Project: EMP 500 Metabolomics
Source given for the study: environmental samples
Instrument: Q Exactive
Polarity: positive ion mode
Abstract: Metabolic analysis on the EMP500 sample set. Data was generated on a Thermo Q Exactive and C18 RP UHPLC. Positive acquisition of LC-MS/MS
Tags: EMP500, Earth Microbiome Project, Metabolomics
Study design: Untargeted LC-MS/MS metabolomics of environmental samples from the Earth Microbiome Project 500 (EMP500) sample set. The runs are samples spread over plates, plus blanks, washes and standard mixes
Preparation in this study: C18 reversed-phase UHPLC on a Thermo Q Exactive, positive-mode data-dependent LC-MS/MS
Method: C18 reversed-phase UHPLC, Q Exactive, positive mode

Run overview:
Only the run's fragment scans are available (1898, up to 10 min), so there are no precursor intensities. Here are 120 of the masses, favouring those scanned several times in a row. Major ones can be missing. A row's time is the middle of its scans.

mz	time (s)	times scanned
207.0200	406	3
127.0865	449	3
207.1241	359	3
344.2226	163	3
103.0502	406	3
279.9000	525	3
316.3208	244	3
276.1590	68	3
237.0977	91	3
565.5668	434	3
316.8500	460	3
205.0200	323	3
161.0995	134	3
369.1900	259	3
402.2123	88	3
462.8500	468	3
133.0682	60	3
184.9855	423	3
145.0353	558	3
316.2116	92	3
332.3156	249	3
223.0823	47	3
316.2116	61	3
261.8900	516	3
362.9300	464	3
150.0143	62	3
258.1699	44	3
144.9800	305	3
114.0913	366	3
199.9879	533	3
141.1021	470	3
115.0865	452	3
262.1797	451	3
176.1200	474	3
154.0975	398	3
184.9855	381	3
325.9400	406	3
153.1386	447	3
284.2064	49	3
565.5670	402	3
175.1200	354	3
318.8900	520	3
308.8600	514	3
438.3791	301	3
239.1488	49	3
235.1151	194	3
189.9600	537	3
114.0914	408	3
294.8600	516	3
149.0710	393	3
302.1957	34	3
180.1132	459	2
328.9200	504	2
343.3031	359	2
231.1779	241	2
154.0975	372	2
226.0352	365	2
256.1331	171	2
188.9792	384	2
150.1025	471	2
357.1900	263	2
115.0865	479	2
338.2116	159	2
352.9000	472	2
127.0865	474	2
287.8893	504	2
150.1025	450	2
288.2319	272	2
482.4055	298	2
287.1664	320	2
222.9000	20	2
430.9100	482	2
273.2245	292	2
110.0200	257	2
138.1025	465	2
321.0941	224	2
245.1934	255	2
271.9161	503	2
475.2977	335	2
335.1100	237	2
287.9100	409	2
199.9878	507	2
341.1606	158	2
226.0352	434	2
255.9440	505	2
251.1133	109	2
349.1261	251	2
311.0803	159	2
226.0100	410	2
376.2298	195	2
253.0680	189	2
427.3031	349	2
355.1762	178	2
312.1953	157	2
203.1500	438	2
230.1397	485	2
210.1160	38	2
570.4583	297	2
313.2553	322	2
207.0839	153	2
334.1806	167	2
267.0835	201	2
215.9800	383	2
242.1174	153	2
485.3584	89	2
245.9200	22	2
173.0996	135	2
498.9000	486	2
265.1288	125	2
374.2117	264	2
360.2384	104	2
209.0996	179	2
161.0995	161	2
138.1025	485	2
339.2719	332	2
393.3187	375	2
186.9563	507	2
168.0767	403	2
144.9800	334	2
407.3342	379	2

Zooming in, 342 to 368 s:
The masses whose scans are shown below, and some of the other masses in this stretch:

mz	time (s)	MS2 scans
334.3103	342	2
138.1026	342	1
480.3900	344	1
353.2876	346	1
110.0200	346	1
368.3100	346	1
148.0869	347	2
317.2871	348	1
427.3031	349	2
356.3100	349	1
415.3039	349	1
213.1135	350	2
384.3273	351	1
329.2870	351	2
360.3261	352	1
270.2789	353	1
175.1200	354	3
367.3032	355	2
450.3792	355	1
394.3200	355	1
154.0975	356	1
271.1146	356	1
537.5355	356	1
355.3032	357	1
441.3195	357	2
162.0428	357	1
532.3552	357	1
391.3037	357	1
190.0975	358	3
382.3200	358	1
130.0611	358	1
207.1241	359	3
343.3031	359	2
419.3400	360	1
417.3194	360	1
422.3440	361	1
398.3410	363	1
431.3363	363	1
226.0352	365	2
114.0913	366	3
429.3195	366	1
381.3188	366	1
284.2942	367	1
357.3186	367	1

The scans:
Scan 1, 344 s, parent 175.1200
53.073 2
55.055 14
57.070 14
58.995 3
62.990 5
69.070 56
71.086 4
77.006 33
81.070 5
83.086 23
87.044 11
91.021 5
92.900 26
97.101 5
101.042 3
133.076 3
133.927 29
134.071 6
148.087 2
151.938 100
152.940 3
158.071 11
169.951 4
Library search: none. Formula: undetermined. By mass alone: 97.101 C7H13+, 83.086 C6H11+, 69.070 C5H9+, 57.070 C4H9+, 55.055 C4H7+.

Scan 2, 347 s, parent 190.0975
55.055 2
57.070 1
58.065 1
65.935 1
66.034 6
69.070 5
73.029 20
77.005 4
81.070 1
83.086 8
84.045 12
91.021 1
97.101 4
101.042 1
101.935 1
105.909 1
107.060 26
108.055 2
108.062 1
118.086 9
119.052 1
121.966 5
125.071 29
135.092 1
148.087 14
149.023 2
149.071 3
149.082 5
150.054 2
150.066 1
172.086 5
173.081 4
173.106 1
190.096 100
Ion C10H12N3O+, likely [M+H]+ of C10H11N3O; structure open. Confidence 0.70.
Possible structures for C10H11N3O [M+H]+ (probability): Cc1cc(C)n2c(=O)cc(C)nc2n1 (in silico) (0.12); other (0.88)
Fragment ions: 55.055 C4H7+ (C6H5N3O lost); 57.070 C4H9+ (C6H3N3O lost); 66.034 C4H4N+ (C6H8N2O lost); 69.070 C5H9+ (C5H3N3O lost); 84.045 C4H6NO+ (C6H6N2 lost); 107.060 C6H7N2+ (C4H5NO lost); 108.055 C5H6N3+ (C5H6O lost); 125.071 C6H9N2O+ (C4H3N lost); 148.087 C8H10N3+ (C2H2O lost); 149.071 C8H9N2O+ (C2H3N lost); 150.066 C7H8N3O+ (C3H4 lost); 172.086 C10H10N3+ (H2O lost); 190.096 C10H12N3O+ (precursor)

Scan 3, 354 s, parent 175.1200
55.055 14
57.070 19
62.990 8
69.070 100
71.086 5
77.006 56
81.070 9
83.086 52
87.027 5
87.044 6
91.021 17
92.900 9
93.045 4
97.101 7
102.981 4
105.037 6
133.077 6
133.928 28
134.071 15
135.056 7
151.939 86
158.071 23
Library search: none. Formula: undetermined. By mass alone: 97.101 C7H13+, 83.086 C6H11+, 81.070 C6H9+, 69.070 C5H9+, 57.070 C4H9+, 55.055 C4H7+.

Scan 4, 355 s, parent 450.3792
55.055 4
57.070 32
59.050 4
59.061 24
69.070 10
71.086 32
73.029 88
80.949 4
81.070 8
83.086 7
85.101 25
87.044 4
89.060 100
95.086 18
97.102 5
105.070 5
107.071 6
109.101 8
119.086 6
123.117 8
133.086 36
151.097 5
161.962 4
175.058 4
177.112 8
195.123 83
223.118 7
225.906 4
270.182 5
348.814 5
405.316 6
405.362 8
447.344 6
Ion C24H52NO6+, likely [M+NH4]+ of C24H48O6; structure open. Confidence 0.96. Class: Carboxylic acids and derivatives.
Possible structures for C24H48O6 [M+NH4]+ (probability): CCCCCCCCCCCCCCCOCCOCCOCCOCCOC=O (in silico) (0.20); other (0.80)
Fragment ions: 55.055 C4H7+; 57.070 C4H9+; 59.050 C3H7O+; 69.070 C5H9+; 71.086 C5H11+; 73.029 C3H5O2+; 81.070 C6H9+; 83.086 C6H11+; 85.101 C6H13+; 95.086 C7H11+; 97.102 C7H13+; 105.070 C8H9+; 107.071 C4H11O3+; 109.101 C8H13+; 119.086 C9H11+; 123.117 C9H15+; 151.097 C6H15O4+; 195.123 C8H19O5+; 223.118 C9H19O6+

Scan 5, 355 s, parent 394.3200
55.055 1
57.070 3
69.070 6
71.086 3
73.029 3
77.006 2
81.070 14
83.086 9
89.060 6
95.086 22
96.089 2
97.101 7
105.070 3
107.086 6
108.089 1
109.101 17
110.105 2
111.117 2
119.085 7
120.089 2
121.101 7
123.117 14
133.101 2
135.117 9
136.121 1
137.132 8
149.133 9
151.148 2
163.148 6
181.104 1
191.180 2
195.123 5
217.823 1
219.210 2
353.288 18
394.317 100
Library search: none. Formula: undetermined. By mass alone: 163.148 C12H19+, 151.148 C11H19+, 149.133 C11H17+, 137.132 C10H17+, 135.117 C10H15+, 133.101 C10H13+, 123.117 C9H15+, 121.101 C9H13+, 119.085 C9H11+, 111.117 C8H15+, 109.101 C8H13+, 107.086 C8H11+, 105.070 C8H9+, 97.101 C7H13+, 95.086 C7H11+, 89.060 C4H9O2+, 83.086 C6H11+, 81.070 C6H9+, 73.029 C3H5O2+, 71.086 C5H11+, 69.070 C5H9+, 57.070 C4H9+, 55.055 C4H7+.

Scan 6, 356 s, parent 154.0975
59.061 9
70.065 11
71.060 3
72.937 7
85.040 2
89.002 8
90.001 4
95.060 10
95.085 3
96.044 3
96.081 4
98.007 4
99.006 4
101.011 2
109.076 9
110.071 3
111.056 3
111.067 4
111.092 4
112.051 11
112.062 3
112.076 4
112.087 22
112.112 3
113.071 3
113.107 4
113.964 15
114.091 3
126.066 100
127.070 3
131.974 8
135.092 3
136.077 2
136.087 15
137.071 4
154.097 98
The ion is C7H12N3O+. Confidence 1.00.
Fragment ions: 59.061 C2H7N2+ (C5H5NO lost); 70.065 C4H8N+ (C3H4N2O lost); 95.060 C5H7N2+ (C2H5NO lost); 96.081 C6H10N+ (CH2N2O lost); 109.076 C6H9N2+ (CH3NO lost); 112.051 C4H6N3O+ (C3H6 lost); 112.087 C5H10N3+ (C2H2O lost); 126.066 C5H8N3O+ (C2H4 lost); 136.087 C7H10N3+ (H2O lost); 137.071 C7H9N2O+ (NH3 lost); 154.097 C7H12N3O+ (precursor)

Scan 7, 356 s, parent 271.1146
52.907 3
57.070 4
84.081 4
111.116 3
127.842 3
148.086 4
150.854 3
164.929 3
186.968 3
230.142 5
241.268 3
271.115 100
Likely inorganic or metal-containing ion. This scan alone may not settle the call. Confidence 0.76.

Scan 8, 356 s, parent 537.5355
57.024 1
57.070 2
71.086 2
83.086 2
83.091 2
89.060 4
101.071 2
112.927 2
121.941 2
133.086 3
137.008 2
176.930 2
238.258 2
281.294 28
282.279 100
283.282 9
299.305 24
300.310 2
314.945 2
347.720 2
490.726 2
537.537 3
[M+H]+ of C34H68N2O2; a weak lead is N-[2-(hexadecanoylamino)ethyl]hexadecanamide, CCCCCCCCCCCCCCCC(=O)NCCNC(=O)CCCCCCCCCCCCCCC or something close to it. Confidence 0.67. Class: Fatty Acyls.
Fragment ions: 281.294 C18H37N2+; 282.279 C18H36NO+; 299.305 C18H39N2O+; 537.537 C34H69N2O2+ (precursor)

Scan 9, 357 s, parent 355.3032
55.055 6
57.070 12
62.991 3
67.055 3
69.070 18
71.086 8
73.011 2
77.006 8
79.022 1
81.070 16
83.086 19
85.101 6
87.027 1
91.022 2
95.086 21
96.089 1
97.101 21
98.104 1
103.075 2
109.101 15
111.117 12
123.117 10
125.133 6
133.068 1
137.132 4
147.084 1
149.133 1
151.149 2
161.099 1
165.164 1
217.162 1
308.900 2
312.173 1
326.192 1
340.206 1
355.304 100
Formula C22H42OS ([M+H]+), rings plus double bonds: 2. No structure assigned.
Fragment ions: 55.055 C4H7+; 57.070 C4H9+; 62.991 CH3OS+; 67.055 C5H7+; 69.070 C5H9+; 71.086 C5H11+; 73.011 C3H5S+; 77.006 C2H5OS+; 79.022 C2H7OS+; 81.070 C6H9+; 83.086 C6H11+; 85.101 C6H13+; 87.027 C4H7S+; 91.022 C3H7OS+; 95.086 C7H11+; 97.101 C7H13+; 109.101 C8H13+; 111.117 C8H15+; 123.117 C9H15+; 125.133 C9H17+; 133.068 C6H13OS+; 137.132 C10H17+; 147.084 C7H15OS+; 151.149 C11H19+; 165.164 C12H21+ (C10H22OS lost); 217.162 C12H25OS+ (C10H18 lost); 355.304 C22H43OS+ (precursor)

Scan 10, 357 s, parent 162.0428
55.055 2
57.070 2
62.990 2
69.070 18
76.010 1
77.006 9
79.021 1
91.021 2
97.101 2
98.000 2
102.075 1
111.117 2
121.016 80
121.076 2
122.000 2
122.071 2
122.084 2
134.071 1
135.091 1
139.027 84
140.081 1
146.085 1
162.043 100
Reads as calcium adduct ion (CaC2H10N4O2+). Confidence 0.67.

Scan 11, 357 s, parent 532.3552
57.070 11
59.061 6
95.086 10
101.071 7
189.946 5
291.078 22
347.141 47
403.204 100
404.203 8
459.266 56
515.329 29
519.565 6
Ion formula probably C31H51NO4P+. Another ion of the same compound would help confirm this. Confidence 0.79.
Fragment ions: 57.070 C4H9+; 95.086 C7H11+; 291.078 C15H16O4P+; 347.141 C19H24O4P+ (C12H27N lost); 403.204 C23H32O4P+ (C8H19N lost); 459.266 C27H40O4P+ (C4H11N lost); 515.329 C31H48O4P+ (NH3 lost)

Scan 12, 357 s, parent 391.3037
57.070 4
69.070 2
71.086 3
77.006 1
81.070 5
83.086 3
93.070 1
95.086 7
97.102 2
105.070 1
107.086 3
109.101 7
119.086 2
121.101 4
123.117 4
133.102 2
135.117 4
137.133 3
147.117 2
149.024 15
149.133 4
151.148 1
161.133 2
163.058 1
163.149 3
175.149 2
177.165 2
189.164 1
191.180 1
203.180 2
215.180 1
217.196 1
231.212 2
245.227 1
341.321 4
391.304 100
Ion C21H43O6+, likely [M+H]+ of C21H42O6; structure open. This scan alone may not settle the call. Confidence 0.70.
Fragment ions: 57.070 C4H9+; 69.070 C5H9+; 71.086 C5H11+; 81.070 C6H9+; 83.086 C6H11+; 93.070 C7H9+; 95.086 C7H11+; 97.102 C7H13+; 105.070 C8H9+; 107.086 C8H11+; 109.101 C8H13+; 119.086 C9H11+; 121.101 C9H13+; 123.117 C9H15+; 133.102 C10H13+; 135.117 C10H15+; 137.133 C10H17+; 147.117 C11H15+; 149.133 C11H17+; 151.148 C11H19+; 161.133 C12H17+; 163.149 C12H19+; 175.149 C13H19+; 177.165 C13H21+; 189.164 C14H21+; 191.180 C14H23+; 203.180 C15H23+; 215.180 C16H23+; 245.227 C18H29+; 391.304 C21H43O6+ (precursor)

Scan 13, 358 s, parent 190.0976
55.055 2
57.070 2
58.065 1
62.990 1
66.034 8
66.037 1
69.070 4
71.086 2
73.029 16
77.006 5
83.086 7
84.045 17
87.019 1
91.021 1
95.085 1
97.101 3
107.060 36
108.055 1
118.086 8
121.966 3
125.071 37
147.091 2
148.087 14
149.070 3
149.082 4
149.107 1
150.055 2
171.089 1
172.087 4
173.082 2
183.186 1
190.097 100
Ion C10H12N3O+, likely [M+H]+ of C10H11N3O; structure open. Confidence 0.70.
Possible structures for C10H11N3O [M+H]+ (probability): Cc1cc(C)n2c(=O)cc(C)nc2n1 (in silico) (0.12); other (0.88)
Fragment ions: 55.055 C4H7+ (C6H5N3O lost); 57.070 C4H9+ (C6H3N3O lost); 66.034 C4H4N+ (C6H8N2O lost); 69.070 C5H9+ (C5H3N3O lost); 84.045 C4H6NO+ (C6H6N2 lost); 107.060 C6H7N2+ (C4H5NO lost); 125.071 C6H9N2O+ (C4H3N lost); 147.091 C9H11N2+ (HNCO lost); 148.087 C8H10N3+ (C2H2O lost); 149.070 C8H9N2O+ (C2H3N lost); 172.087 C10H10N3+ (H2O lost); 190.097 C10H12N3O+ (precursor)

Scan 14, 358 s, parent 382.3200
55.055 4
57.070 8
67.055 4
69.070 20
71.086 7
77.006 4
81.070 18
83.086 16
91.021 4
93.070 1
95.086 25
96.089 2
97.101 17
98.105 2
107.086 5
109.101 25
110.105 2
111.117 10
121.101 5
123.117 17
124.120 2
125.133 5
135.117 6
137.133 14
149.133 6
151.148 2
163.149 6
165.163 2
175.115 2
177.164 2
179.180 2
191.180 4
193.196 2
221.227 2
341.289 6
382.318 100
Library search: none. Formula: undetermined. By mass alone: 165.163 C12H21+, 163.149 C12H19+, 151.148 C11H19+, 149.133 C11H17+, 137.133 C10H17+, 135.117 C10H15+, 125.133 C9H17+, 123.117 C9H15+, 121.101 C9H13+, 111.117 C8H15+, 109.101 C8H13+, 107.086 C8H11+, 97.101 C7H13+, 95.086 C7H11+, 93.070 C7H9+, 83.086 C6H11+, 81.070 C6H9+, 71.086 C5H11+, 69.070 C5H9+, 67.055 C5H7+, 57.070 C4H9+, 55.055 C4H7+.

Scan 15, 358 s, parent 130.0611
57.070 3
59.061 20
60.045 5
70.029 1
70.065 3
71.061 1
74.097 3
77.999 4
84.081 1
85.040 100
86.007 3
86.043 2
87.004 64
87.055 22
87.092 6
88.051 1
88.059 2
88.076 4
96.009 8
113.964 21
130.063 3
Ion C4H8N3O2+, likely [M+H]+ of C4H7N3O2; structure open. Confidence 0.85.
Fragment ions: 59.061 C2H7N2+ (C2HNO2 lost); 60.045 C2H6NO+ (C2H2N2O lost); 85.040 C3H5N2O+ (CH3NO lost); 87.055 C3H7N2O+ (HNCO lost); 130.063 C4H8N3O2+ (precursor)

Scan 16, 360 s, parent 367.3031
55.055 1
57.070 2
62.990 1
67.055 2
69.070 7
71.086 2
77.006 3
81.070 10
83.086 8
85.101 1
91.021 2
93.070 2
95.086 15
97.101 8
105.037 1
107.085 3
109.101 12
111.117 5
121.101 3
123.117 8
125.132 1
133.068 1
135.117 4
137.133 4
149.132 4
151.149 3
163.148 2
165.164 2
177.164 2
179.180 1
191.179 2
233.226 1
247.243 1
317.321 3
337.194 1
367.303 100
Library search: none. Candidate ion formulas, none certain: C23H43OS+ 0.50. Assuming C23H43OS+: fragment formulas: 317.321 C23H41+, 247.243 C18H31+, 233.226 C17H29+, 191.179 C14H23+, 179.180 C13H23+, 177.164 C13H21+, 165.164 C12H21+, 163.148 C12H19+, 151.149 C11H19+, 149.132 C11H17+, 137.133 C10H17+, 135.117 C10H15+, 133.068 C6H13OS+, 125.132 C9H17+, 123.117 C9H15+, 121.101 C9H13+, 111.117 C8H15+, 109.101 C8H13+, 107.085 C8H11+, 105.037 C4H9OS+, 97.101 C7H13+, 95.086 C7H11+, 93.070 C7H9+, 91.021 C3H7OS+, 85.101 C6H13+, 83.086 C6H11+, 81.070 C6H9+, 77.006 C2H5OS+, 71.086 C5H11+, 69.070 C5H9+, 67.055 C5H7+, 57.070 C4H9+, 55.055 C4H7+.

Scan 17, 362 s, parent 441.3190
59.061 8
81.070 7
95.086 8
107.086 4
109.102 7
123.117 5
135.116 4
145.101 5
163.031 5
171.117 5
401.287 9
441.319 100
Ion formula probably C28H42NO3+. What was isolated is the M+1 isotope of that ion. Confidence 0.76.

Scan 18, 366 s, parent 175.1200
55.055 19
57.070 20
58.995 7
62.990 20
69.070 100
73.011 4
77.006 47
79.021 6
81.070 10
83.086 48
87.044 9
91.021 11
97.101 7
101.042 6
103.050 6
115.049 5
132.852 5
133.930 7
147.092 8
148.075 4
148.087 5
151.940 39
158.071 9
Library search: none. Formula: undetermined. By mass alone: 103.050 C3H7N2O2+, 97.101 C7H13+, 83.086 C6H11+, 81.070 C6H9+, 69.070 C5H9+, 57.070 C4H9+, 55.055 C4H7+.

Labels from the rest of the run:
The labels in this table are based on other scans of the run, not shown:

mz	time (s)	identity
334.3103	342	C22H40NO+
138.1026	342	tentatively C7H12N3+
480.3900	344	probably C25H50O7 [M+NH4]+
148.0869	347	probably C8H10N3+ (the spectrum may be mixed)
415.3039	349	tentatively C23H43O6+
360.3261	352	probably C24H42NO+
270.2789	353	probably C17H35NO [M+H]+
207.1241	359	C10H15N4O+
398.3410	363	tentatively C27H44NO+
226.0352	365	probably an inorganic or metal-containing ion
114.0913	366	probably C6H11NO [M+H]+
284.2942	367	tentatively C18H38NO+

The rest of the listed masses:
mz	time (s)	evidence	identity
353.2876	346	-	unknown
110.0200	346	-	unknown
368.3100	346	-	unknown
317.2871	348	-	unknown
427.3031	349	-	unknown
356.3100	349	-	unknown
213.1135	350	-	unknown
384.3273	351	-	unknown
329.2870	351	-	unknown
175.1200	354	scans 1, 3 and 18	unknown
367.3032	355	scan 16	unknown
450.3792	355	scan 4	probably C24H48O6 [M+NH4]+
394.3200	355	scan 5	unknown
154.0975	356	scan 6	C7H12N3O+
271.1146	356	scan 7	probably an inorganic or metal-containing ion
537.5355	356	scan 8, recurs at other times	tentatively N-[2-(hexadecanoylamino)ethyl]hexadecanamide or an isomer, C34H68N2O2 [M+H]+, usually a lab contaminant (perhaps background, or a peak's tail)
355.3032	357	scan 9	probably C22H42OS [M+H]+
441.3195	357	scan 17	perhaps an isotope peak of C28H42NO3+
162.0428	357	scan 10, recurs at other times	probably a calcium adduct ion (perhaps background, or a peak's tail)
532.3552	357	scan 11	tentatively C31H51NO4P+
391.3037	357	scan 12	probably C21H42O6 [M+H]+
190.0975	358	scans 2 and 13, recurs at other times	probably C10H11N3O [M+H]+ (perhaps background, or a peak's tail)
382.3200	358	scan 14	unknown
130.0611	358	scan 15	probably C4H7N3O2 [M+H]+
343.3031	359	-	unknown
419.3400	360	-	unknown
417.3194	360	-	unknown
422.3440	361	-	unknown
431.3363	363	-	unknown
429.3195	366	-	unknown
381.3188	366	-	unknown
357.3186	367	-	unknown